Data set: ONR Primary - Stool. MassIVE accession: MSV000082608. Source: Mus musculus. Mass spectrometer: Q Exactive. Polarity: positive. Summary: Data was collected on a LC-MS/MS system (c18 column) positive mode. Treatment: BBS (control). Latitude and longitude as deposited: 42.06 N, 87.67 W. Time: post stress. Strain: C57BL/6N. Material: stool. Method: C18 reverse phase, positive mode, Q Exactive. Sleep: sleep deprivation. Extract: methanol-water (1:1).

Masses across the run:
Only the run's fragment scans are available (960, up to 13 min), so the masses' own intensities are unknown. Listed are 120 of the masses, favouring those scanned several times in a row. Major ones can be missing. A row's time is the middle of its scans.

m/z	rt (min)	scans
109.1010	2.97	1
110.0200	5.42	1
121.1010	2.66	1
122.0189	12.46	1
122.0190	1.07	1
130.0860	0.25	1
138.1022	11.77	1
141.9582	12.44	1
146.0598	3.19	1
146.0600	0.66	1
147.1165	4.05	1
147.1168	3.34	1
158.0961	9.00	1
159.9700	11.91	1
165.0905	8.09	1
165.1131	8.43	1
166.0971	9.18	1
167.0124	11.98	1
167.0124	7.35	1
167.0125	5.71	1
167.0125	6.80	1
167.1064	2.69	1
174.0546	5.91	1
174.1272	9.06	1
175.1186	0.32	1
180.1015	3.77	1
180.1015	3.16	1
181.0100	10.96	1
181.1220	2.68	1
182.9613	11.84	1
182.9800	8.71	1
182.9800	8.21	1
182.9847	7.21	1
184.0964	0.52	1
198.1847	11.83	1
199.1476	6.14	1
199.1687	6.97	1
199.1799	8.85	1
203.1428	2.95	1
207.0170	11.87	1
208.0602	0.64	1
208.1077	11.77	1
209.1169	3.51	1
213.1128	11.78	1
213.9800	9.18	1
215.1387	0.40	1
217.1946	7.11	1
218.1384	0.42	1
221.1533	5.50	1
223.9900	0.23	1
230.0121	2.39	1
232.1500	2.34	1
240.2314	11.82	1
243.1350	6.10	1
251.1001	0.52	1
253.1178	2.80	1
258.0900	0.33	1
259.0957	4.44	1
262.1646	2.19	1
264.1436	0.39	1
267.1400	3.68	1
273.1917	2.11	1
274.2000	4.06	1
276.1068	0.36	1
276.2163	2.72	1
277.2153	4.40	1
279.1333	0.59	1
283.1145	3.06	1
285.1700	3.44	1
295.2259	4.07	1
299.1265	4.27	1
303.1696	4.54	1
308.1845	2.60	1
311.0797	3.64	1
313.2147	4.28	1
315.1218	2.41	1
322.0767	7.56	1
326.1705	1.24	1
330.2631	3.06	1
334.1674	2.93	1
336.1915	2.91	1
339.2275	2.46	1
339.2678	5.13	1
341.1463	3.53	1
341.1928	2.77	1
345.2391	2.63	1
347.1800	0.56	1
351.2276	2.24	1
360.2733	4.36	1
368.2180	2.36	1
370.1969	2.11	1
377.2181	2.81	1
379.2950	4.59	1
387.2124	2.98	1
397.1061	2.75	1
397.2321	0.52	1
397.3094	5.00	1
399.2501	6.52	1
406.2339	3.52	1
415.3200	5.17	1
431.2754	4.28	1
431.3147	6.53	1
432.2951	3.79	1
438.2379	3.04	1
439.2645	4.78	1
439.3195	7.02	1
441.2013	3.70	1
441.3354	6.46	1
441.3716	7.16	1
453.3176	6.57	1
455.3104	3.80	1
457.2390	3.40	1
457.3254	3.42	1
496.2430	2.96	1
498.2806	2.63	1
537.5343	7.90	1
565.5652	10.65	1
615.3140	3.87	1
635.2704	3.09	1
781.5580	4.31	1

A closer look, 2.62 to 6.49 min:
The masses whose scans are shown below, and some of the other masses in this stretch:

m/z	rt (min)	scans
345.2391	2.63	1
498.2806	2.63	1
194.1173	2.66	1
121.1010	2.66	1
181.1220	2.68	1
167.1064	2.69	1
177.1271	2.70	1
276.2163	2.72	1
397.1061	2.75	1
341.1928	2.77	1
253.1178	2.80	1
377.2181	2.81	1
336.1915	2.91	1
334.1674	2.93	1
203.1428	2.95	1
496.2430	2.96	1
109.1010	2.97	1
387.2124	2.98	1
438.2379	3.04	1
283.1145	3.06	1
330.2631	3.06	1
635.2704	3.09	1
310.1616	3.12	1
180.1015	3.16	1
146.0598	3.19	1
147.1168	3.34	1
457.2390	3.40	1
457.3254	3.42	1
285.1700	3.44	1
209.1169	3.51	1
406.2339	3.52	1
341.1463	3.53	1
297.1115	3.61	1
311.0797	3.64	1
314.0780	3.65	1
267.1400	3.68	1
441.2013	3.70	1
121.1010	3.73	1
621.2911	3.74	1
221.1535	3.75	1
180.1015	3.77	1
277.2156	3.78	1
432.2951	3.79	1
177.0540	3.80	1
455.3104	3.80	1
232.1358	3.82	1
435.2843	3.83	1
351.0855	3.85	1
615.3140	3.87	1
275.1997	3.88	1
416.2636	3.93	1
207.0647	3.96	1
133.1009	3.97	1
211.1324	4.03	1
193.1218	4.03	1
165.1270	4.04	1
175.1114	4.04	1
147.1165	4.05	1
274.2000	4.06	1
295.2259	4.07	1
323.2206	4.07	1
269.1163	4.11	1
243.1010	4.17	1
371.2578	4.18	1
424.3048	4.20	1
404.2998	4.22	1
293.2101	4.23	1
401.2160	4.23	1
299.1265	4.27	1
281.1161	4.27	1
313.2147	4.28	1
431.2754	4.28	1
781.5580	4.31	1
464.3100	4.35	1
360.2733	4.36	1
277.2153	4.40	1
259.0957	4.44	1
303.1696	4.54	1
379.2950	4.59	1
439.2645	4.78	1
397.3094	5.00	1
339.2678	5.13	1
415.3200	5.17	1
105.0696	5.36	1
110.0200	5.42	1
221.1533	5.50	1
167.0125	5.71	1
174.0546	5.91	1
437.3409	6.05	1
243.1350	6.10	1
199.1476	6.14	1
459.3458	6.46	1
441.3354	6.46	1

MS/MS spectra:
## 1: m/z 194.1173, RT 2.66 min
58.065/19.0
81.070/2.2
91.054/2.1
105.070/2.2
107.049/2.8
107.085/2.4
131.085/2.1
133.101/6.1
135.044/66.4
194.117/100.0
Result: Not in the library, but it fragments like Dimoxamine (CCC(N)Cc1cc(OC)c(C)cc1OC) offset by -30.0470 = -C2H6. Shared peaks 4, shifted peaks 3. Ion C11H16NO2+, neutral C11H15NO2. Treat the relationship as a lead only.
Peaks: 91.054 C7H7+; 105.070 C8H9+; 107.049 C7H7O+; 107.085 C8H11+; 135.044 C8H7O2+; 194.117 precursor

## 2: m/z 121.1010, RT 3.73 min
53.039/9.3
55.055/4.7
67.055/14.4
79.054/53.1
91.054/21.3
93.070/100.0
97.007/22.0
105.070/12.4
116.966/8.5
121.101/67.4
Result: Ion formula C9H13+; adduct and structure open. May be an in-source fragment. Estimated probability 1.00.
Peaks: 53.039 C4H5+; 55.055 C4H7+; 67.055 C5H7+; 79.054 C6H7+; 91.054 C7H7+; 93.070 C7H9+; 105.070 C8H9+; 121.101 precursor

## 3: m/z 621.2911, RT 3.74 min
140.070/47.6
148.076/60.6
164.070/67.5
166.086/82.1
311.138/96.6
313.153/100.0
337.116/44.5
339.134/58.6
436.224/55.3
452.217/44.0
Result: Likely formula C33H40N4O8 ([M+H]+, ion C33H41N4O8+). Estimated probability 0.97. Class: Tetrapyrroles and derivatives.
Peaks: 140.070 C7H10NO2+; 148.076 C9H10NO+; 164.070 C9H10NO2+; 166.086 C9H12NO2+; 311.138 C18H19N2O3+; 313.153 C18H21N2O3+; 337.116 C19H17N2O4+; 339.134 C19H19N2O4+; 452.217 C25H30N3O5+

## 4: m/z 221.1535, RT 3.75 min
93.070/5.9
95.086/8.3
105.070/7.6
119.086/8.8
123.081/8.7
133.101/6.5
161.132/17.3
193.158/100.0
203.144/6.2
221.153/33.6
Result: Ion formula C14H21O2+; adduct and structure open. Estimated probability 1.00.
Peaks: 93.070 C7H9+; 95.086 C7H11+; 105.070 C8H9+; 119.086 C9H11+; 123.081 C8H11O+; 133.101 C10H13+; 161.132 C12H17+; 193.158 C13H21O+; 221.153 precursor

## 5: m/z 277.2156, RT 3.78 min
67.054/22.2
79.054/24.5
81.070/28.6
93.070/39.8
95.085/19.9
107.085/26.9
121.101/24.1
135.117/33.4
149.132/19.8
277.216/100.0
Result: Ion formula C18H29O2+; adduct and structure open. Estimated probability 1.00.
Peaks: 67.054 C5H7+; 79.054 C6H7+; 81.070 C6H9+; 93.070 C7H9+; 95.085 C7H11+; 107.085 C8H11+; 121.101 C9H13+; 135.117 C10H15+; 149.132 C11H17+; 277.216 precursor

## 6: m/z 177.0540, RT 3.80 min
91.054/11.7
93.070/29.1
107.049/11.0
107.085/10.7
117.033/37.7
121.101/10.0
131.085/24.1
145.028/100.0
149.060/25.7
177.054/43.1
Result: Likely formula C10H8O3 ([M+H]+, ion C10H9O3+). Estimated probability 0.90.
Peaks: 91.054 C7H7+; 93.070 C7H9+; 107.049 C7H7O+; 117.033 C8H5O+; 145.028 C9H5O2+; 149.060 C9H9O2+; 177.054 precursor

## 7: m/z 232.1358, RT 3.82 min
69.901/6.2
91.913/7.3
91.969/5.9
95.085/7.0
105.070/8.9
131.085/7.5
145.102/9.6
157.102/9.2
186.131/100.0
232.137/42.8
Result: Likely formula C11H21NO2S ([M+H]+, ion C11H22NO2S+). Estimated probability 0.93. Class: Carboxylic acids and derivatives.
Possible structures for C11H21NO2S [M+H]+ (probability): 2-heptyl-1,3-thiazolidine-4-carboxylic acid, CCCCCCCC1NC(C(=O)O)CS1 (0.35); 2-hexyl-1,3-thiazinane-4-carboxylic acid, CCCCCCC1NC(C(=O)O)CCS1 (0.03); not listed (0.62)
Peaks: 95.085 C7H11+; 105.070 C8H9+; 131.085 C10H11+; 186.131 C10H20NS+; 232.137 precursor

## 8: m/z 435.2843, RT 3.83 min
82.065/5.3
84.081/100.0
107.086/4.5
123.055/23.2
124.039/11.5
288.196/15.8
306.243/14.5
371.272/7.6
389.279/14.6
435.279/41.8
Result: Likely formula C24H38N2O5 ([M+H]+, ion C24H39N2O5+). Estimated probability 0.71.
Peaks: 82.065 C5H8N+; 84.081 C5H10N+; 107.086 C8H11+; 123.055 C6H7N2O+; 124.039 C6H6NO2+; 288.196 C18H26NO2+; 306.243 C19H32NO2+; 389.279 C23H37N2O3+

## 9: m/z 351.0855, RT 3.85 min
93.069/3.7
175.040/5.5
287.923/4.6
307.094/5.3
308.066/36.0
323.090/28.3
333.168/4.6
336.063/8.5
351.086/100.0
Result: Ion formula C20H15O6+; adduct and structure open. Estimated probability 0.99.
Peaks: 308.066 C18H12O5+•; 323.090 C19H15O5+; 336.063 C19H12O6+•; 351.086 precursor

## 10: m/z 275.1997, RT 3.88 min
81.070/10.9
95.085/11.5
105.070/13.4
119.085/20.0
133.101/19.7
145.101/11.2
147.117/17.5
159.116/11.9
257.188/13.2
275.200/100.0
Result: Lipid FA 18:4;O (C18H28O3, [M+H-H2O]+), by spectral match. (fatty acid).
Peaks: 81.070 C6H9+; 95.085 C7H11+; 105.070 C8H9+; 119.085 C9H11+; 133.101 C10H13+; 145.101 C11H13+; 147.117 C11H15+; 159.116 C12H15+; 275.200 precursor

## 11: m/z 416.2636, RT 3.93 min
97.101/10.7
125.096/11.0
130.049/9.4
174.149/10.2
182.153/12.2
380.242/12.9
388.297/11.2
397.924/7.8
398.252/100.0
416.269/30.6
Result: Tentative composition C21H38NO7+. Estimated probability 0.50.
Peaks: 97.101 C7H13+; 125.096 C8H13O+; 130.049 C5H8NO3+; 174.149 C9H20NO2+; 182.153 C11H20NO+; 380.242 C21H34NO5+; 398.252 C21H36NO6+

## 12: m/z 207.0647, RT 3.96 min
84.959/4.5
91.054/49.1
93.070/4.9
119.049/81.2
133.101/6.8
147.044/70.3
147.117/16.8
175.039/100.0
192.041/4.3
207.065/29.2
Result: C11H12O5, seen as [M+H-H2O]+. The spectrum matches Sinapic acid, COc1cc(C=CC(=O)O)cc(OC)c1O (MSI level 2). Belongs to Phenylpropanoids and polyketides > Cinnamic acids and derivatives.
Peaks: 91.054 C7H7+ benzyl/tropylium; 119.049 C8H7O+; 147.044 C9H7O2+ coumaroyl acylium; 175.039 C10H7O3+; 207.065 precursor

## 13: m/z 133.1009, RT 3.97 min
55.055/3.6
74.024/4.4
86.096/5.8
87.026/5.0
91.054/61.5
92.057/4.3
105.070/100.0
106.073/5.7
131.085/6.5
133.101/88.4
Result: Ion formula C10H13+; adduct and structure open. Estimated probability 1.00.
Peaks: 91.054 C7H7+; 105.070 C8H9+; 133.101 precursor

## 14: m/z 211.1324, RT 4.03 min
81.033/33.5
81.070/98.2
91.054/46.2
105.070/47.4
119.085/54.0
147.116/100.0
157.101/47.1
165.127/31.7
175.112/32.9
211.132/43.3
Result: Ion formula C12H19O3+; adduct and structure open. Estimated probability 1.00.
Peaks: 81.033 C5H5O+; 81.070 C6H9+; 91.054 C7H7+; 105.070 C8H9+; 119.085 C9H11+; 147.116 C11H15+; 157.101 C12H13+; 165.127 C11H17O+; 175.112 C12H15O+; 211.132 precursor

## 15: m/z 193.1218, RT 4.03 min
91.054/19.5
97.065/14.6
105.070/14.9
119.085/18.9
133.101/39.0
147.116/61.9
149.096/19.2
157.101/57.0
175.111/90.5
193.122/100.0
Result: Ion formula C12H17O2+; adduct and structure open. Estimated probability 1.00.
Peaks: 91.054 C7H7+; 97.065 C6H9O+; 105.070 C8H9+; 119.085 C9H11+; 133.101 C10H13+; 147.116 C11H15+; 149.096 C10H13O+; 157.101 C12H13+; 175.111 C12H15O+; 193.122 precursor

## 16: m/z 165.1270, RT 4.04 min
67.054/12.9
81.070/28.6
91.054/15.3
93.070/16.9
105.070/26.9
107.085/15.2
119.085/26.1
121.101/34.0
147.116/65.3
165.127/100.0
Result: Ion formula C11H17O+; adduct and structure open. Estimated probability 1.00. Class: Organooxygen compounds.
Peaks: 67.054 C5H7+; 81.070 C6H9+; 91.054 C7H7+; 93.070 C7H9+; 105.070 C8H9+; 107.085 C8H11+; 119.085 C9H11+; 121.101 C9H13+; 147.116 C11H15+; 165.127 precursor

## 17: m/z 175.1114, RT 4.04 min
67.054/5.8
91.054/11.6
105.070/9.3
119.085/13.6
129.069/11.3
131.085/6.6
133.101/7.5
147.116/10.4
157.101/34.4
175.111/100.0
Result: Ion formula C12H15O+; adduct and structure open. May be an in-source fragment. Estimated probability 1.00.
Peaks: 67.054 C5H7+; 91.054 C7H7+; 105.070 C8H9+; 119.085 C9H11+; 129.069 C10H9+; 131.085 C10H11+; 133.101 C10H13+; 147.116 C11H15+; 157.101 C12H13+; 175.111 precursor

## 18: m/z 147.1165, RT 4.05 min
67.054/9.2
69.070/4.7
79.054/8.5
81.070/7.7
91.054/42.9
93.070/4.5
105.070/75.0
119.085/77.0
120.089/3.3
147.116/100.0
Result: Ion formula C11H15+; adduct and structure open. Estimated probability 1.00.
Peaks: 67.054 C5H7+; 69.070 C5H9+; 79.054 C6H7+; 81.070 C6H9+; 91.054 C7H7+; 93.070 C7H9+; 105.070 C8H9+; 119.085 C9H11+; 147.116 precursor

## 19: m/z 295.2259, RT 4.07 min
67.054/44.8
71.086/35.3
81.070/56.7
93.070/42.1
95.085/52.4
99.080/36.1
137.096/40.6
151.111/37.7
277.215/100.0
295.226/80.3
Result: Ion formula C18H31O3+; adduct and structure open. Estimated probability 1.00.
Peaks: 67.054 C5H7+; 71.086 C5H11+; 81.070 C6H9+; 93.070 C7H9+; 95.085 C7H11+; 99.080 C6H11O+; 137.096 C9H13O+; 151.111 C10H15O+; 277.215 C18H29O2+; 295.226 precursor

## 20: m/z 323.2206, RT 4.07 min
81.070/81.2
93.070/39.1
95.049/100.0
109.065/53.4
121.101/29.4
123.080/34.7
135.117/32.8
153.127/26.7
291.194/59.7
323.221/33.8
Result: Ion formula C19H31O4+; adduct and structure open. Estimated probability 1.00.
Peaks: 81.070 C6H9+; 93.070 C7H9+; 95.049 C6H7O+; 109.065 C7H9O+; 121.101 C9H13+; 123.080 C8H11O+; 135.117 C10H15+; 153.127 C10H17O+; 291.194 C18H27O3+; 323.221 precursor

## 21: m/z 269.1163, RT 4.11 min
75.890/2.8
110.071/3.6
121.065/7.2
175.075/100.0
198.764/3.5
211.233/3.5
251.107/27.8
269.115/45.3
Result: Ion formula C17H17O3+; adduct and structure open. Estimated probability 1.00.
Peaks: 121.065 C8H9O+; 175.075 C11H11O2+; 251.107 C17H15O2+; 269.115 precursor

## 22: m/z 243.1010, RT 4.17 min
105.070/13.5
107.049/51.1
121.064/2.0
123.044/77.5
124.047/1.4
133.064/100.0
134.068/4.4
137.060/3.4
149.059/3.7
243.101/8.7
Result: [M+H]+, C15H14O3, Oc1ccc(C2COc3cc(O)ccc3C2)cc1, Equol [level 2]. Class: Isoflavonoids.
Peaks: 105.070 C8H9+; 107.049 C7H7O+ hydroxybenzyl; 121.064 C8H9O+; 123.044 C7H7O2+; 133.064 C9H9O+; 137.060 C8H9O2+; 149.059 C9H9O2+ from *C1COc2cc(O)ccc2C1; 243.101 precursor

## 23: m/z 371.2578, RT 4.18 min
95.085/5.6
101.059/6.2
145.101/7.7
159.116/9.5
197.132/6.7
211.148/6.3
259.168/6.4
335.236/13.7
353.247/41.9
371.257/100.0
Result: Ion formula C24H35O3+; adduct and structure open. Estimated probability 1.00. Class: Steroids and steroid derivatives. May be an in-source fragment.
Peaks: 95.085 C7H11+; 101.059 C5H9O2+; 145.101 C11H13+; 159.116 C12H15+; 197.132 C15H17+; 211.148 C16H19+; 259.168 C17H23O2+; 335.236 C24H31O+; 353.247 C24H33O2+; 371.257 precursor

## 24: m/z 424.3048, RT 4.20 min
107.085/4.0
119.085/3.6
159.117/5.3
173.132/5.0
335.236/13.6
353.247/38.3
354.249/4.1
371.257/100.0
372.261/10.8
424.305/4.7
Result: Likely 3-Dehydrocholic acid, CC(CCC(=O)O)C1CCC2C3C(O)CC4CC(=O)CCC4(C)C3CC(O)C12C or a close isomer (C24H38O5, [M+NH4]+). Estimated probability 0.88. Class: Steroids and steroid derivatives.
Possible structures for C24H38O5 [M+NH4]+ (probability): 3-Dehydrocholic acid, CC(CCC(=O)O)C1CCC2C3C(O)CC4CC(=O)CCC4(C)C3CC(O)C12C (0.39); not listed (0.61)
Peaks: 159.117 C12H15+; 173.132 C13H17+; 335.236 C24H31O+; 353.247 C24H33O2+; 371.257 C24H35O3+; 424.305 precursor

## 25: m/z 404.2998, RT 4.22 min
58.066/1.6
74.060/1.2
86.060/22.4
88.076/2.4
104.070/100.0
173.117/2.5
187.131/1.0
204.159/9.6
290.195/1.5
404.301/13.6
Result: Tentative composition C21H42NO6+. Another ion of the same compound would help confirm this. Estimated probability 0.67.
Peaks: 86.060 C4H8NO+; 104.070 C4H10NO2+; 204.159 C10H22NO3+; 404.301 precursor

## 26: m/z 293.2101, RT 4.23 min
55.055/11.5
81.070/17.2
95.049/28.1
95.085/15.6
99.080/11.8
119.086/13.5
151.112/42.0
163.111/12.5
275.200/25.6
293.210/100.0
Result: Ion formula C18H29O3+; adduct and structure open. Estimated probability 1.00.
Peaks: 55.055 C4H7+; 81.070 C6H9+; 95.049 C6H7O+; 95.085 C7H11+; 99.080 C6H11O+; 119.086 C9H11+; 151.112 C10H15O+; 163.111 C11H15O+; 275.200 C18H27O2+; 293.210 precursor

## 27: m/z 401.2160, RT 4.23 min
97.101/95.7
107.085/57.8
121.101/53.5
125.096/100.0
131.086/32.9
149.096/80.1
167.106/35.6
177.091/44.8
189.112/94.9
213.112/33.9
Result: Likely formula C20H32O8 ([M+H]+, ion C20H33O8+). Estimated probability 0.91.
Peaks: 97.101 C7H13+; 107.085 C8H11+; 121.101 C9H13+; 125.096 C8H13O+; 131.086 C10H11+; 149.096 C10H13O+; 167.106 C10H15O2+; 177.091 C11H13O2+; 189.112 C9H17O4+; 213.112 C11H17O4+

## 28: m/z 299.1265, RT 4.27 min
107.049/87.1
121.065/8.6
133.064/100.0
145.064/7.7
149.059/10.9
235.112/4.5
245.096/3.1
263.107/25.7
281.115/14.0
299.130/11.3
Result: [M+H]+, C18H18O4, O=C1OCC(Cc2cccc(O)c2)C1Cc1cccc(O)c1, Enterolactone [level 2]. Belongs to Lignans, neolignans and related compounds > Furanoid lignans.
Peaks: 107.049 C7H7O+ from *Cc1cccc(O)c1; 121.065 C8H9O+; 133.064 C9H9O+; 145.064 C10H9O+; 149.059 C9H9O2+; 235.112 C17H15O+; 245.096 C18H13O+; 263.107 C18H15O2+; 299.130 precursor

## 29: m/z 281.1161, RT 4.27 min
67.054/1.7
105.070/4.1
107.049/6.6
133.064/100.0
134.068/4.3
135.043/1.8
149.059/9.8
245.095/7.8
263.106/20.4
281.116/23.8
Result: Elutes with scan 28, and together they fit one molecule, C18H18O4, as [M+H]+ there and [M+H-H2O]+ here. So this ion is probably C18H17O3+.
Peaks: 105.070 C8H9+; 107.049 C7H7O+; 133.064 C9H9O+; 149.059 C9H9O2+; 245.095 C18H13O+; 263.106 C18H15O2+; 281.116 precursor

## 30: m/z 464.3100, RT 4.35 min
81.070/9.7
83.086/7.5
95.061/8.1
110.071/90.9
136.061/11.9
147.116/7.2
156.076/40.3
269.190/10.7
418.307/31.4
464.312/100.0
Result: Ion formula C25H42N3O5+; adduct and structure open. Estimated probability 0.98. Class: Carboxylic acids and derivatives.
Peaks: 81.070 C6H9+; 83.086 C6H11+; 95.061 C5H7N2+; 110.071 C5H8N3+; 136.061 C4H10NO4+; 147.116 C11H15+; 156.076 C6H10N3O2+; 269.190 C19H25O+; 418.307 C24H40N3O3+; 464.312 precursor

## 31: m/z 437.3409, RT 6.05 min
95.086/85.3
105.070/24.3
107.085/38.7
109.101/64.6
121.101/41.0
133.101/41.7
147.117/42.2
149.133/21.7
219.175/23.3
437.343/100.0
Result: Ion formula C30H45O2+; adduct and structure open. Estimated probability 0.98. Class: Prenol lipids.
Possible structures (probability): CC1(C=O)CCC2(C)CCC3(C)C4=CCC5C(C)(C)C(=O)CCC5(C)C4=CCC3(C)C2C1 as [M+H]+ (0.09); Betulonic acid, C=C(C)C1CCC2(C(=O)O)CCC3(C)C(CCC4C5(C)CCC(=O)C(C)(C)C5CCC43C)C12 as [M+H-H2O]+ (0.07); CC1C(CO)CCC2(C)CCC3(C)C(=CC=C4C5(C)C=CC(=O)C(C)(C)C5CCC43C)C12 as [M+H]+ (0.04); Corosolic acid, CC1CCC2(C(=O)O)CCC3(C)C(=CCC4C5(C)CC(O)C(O)C(C)(C)C5CCC43C)C2C1C as [M+H-2H2O]+ (0.03); not listed (0.77)
Peaks: 95.086 C7H11+; 105.070 C8H9+; 107.085 C8H11+; 109.101 C8H13+; 121.101 C9H13+; 133.101 C10H13+; 147.117 C11H15+; 219.175 C15H23O+; 437.343 precursor

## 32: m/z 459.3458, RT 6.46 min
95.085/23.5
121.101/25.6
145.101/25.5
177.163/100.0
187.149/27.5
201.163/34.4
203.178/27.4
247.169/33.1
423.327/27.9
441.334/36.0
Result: Level 3: related to the [M+H]+ ion of ilexgeninA, CC1CCC2(C(=O)O)CCC3(C)C(=CCC4C5(C)CCC(O)C(C)(C(=O)O)C5CCC43C)C2C1(C)O, with -CO2 (-43.9898 Da). (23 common, 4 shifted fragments) Formula C29H46O4, [M+H]+. The scaffold is a hypothesis.
Peaks: 95.085 C7H11+; 121.101 C9H13+; 145.101 C11H13+; 177.163 C13H21+; 187.149 C14H19+; 201.163 C15H21+; 203.178 C15H23+; 247.169 C16H23O2+; 423.327 C29H43O2+; 441.334 C29H45O3+

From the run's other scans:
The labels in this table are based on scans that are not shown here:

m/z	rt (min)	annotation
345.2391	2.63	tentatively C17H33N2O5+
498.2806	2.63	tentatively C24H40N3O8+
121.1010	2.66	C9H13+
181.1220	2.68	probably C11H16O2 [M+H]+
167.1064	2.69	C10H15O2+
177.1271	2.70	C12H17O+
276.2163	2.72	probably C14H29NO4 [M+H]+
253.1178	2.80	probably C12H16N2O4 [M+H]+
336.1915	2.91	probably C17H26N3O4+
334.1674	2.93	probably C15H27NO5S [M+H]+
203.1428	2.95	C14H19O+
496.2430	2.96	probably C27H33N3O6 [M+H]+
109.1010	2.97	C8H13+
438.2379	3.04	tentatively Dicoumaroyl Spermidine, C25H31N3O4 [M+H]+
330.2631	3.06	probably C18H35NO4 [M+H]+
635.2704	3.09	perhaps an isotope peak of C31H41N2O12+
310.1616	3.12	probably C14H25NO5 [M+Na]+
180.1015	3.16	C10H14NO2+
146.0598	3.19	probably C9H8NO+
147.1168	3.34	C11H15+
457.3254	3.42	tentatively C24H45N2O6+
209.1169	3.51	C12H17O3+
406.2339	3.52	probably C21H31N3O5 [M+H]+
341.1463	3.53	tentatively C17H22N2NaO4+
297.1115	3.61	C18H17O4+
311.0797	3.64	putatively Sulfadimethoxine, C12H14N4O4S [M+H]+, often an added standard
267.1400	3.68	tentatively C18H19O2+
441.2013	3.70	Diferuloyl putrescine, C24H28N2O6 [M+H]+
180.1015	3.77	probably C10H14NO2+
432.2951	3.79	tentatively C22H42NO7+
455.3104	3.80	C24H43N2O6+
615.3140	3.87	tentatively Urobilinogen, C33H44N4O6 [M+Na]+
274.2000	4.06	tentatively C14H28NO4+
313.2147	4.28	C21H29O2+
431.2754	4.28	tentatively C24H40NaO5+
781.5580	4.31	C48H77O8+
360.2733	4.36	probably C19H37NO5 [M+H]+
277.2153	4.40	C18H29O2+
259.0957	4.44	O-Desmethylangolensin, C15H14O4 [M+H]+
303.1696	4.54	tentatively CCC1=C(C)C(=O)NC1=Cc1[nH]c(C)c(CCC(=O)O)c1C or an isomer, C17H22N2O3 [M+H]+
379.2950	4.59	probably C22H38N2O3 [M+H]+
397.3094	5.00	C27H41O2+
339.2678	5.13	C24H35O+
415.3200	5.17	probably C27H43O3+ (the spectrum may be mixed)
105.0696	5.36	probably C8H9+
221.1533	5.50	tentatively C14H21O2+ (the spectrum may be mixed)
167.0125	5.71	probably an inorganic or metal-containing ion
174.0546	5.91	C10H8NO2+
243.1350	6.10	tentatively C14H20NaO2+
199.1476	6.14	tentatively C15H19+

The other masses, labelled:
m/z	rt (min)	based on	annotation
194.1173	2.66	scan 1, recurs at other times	C11H16NO2+ (perhaps background, or a peak's tail)
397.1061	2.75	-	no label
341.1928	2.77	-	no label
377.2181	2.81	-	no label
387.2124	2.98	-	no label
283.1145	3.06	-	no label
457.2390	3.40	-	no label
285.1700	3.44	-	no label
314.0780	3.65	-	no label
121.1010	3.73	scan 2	C9H13+
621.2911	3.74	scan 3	probably C33H40N4O8 [M+H]+
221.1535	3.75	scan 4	C14H21O2+
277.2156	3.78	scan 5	C18H29O2+
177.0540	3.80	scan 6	probably C10H8O3 [M+H]+
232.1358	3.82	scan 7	probably C11H21NO2S [M+H]+
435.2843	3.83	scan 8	probably C24H38N2O5 [M+H]+
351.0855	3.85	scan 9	C20H15O6+
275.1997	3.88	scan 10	putatively FA 18:4;O, C18H28O3 [M+H-H2O]+
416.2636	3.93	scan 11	tentatively C21H38NO7+
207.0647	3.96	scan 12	putatively Sinapic acid, C11H12O5 [M+H-H2O]+
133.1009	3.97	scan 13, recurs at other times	C10H13+ (perhaps background, or a peak's tail)
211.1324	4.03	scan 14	C12H19O3+
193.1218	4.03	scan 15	C12H17O2+
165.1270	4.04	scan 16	C11H17O+
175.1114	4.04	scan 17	C12H15O+
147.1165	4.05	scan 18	C11H15+
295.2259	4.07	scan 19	C18H31O3+
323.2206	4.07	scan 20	C19H31O4+
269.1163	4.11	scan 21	C17H17O3+
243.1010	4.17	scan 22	putatively Equol, C15H14O3 [M+H]+
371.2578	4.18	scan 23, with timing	probably [M+H-2H2O]+ of the molecule that gives 424.3048 (likely 3-Dehydrocholic acid or an isomer)
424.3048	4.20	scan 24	likely 3-Dehydrocholic acid or an isomer, C24H38O5 [M+NH4]+
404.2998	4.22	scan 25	tentatively C21H42NO6+
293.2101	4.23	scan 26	C18H29O3+
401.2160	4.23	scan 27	probably C20H32O8 [M+H]+
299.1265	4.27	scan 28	putatively Enterolactone, C18H18O4 [M+H]+
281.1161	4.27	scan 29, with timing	probably [M+H-H2O]+ of the molecule that gives 299.1265 (putatively Enterolactone)
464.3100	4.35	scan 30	C25H42N3O5+
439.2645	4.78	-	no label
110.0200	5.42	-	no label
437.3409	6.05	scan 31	C30H45O2+
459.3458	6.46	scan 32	probably C29H46O4 [M+H]+
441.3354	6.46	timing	probably [M+H-H2O]+ of the molecule that gives 459.3458 (C29H46O4)

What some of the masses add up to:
- At 4.20 min, 2 masses probably come from one molecule, likely 3-Dehydrocholic acid or an isomer (C24H38O5): 424.3048 [M+NH4]+ and 371.2578 [M+H-2H2O]+.
- At 4.27 min, 2 masses probably come from one molecule, putatively Enterolactone (C18H18O4): 299.1265 [M+H]+ and 281.1161 [M+H-H2O]+.
- At 6.46 min, 2 masses probably come from one molecule, C29H46O4: 459.3458 [M+H]+ and 441.3354 [M+H-H2O]+.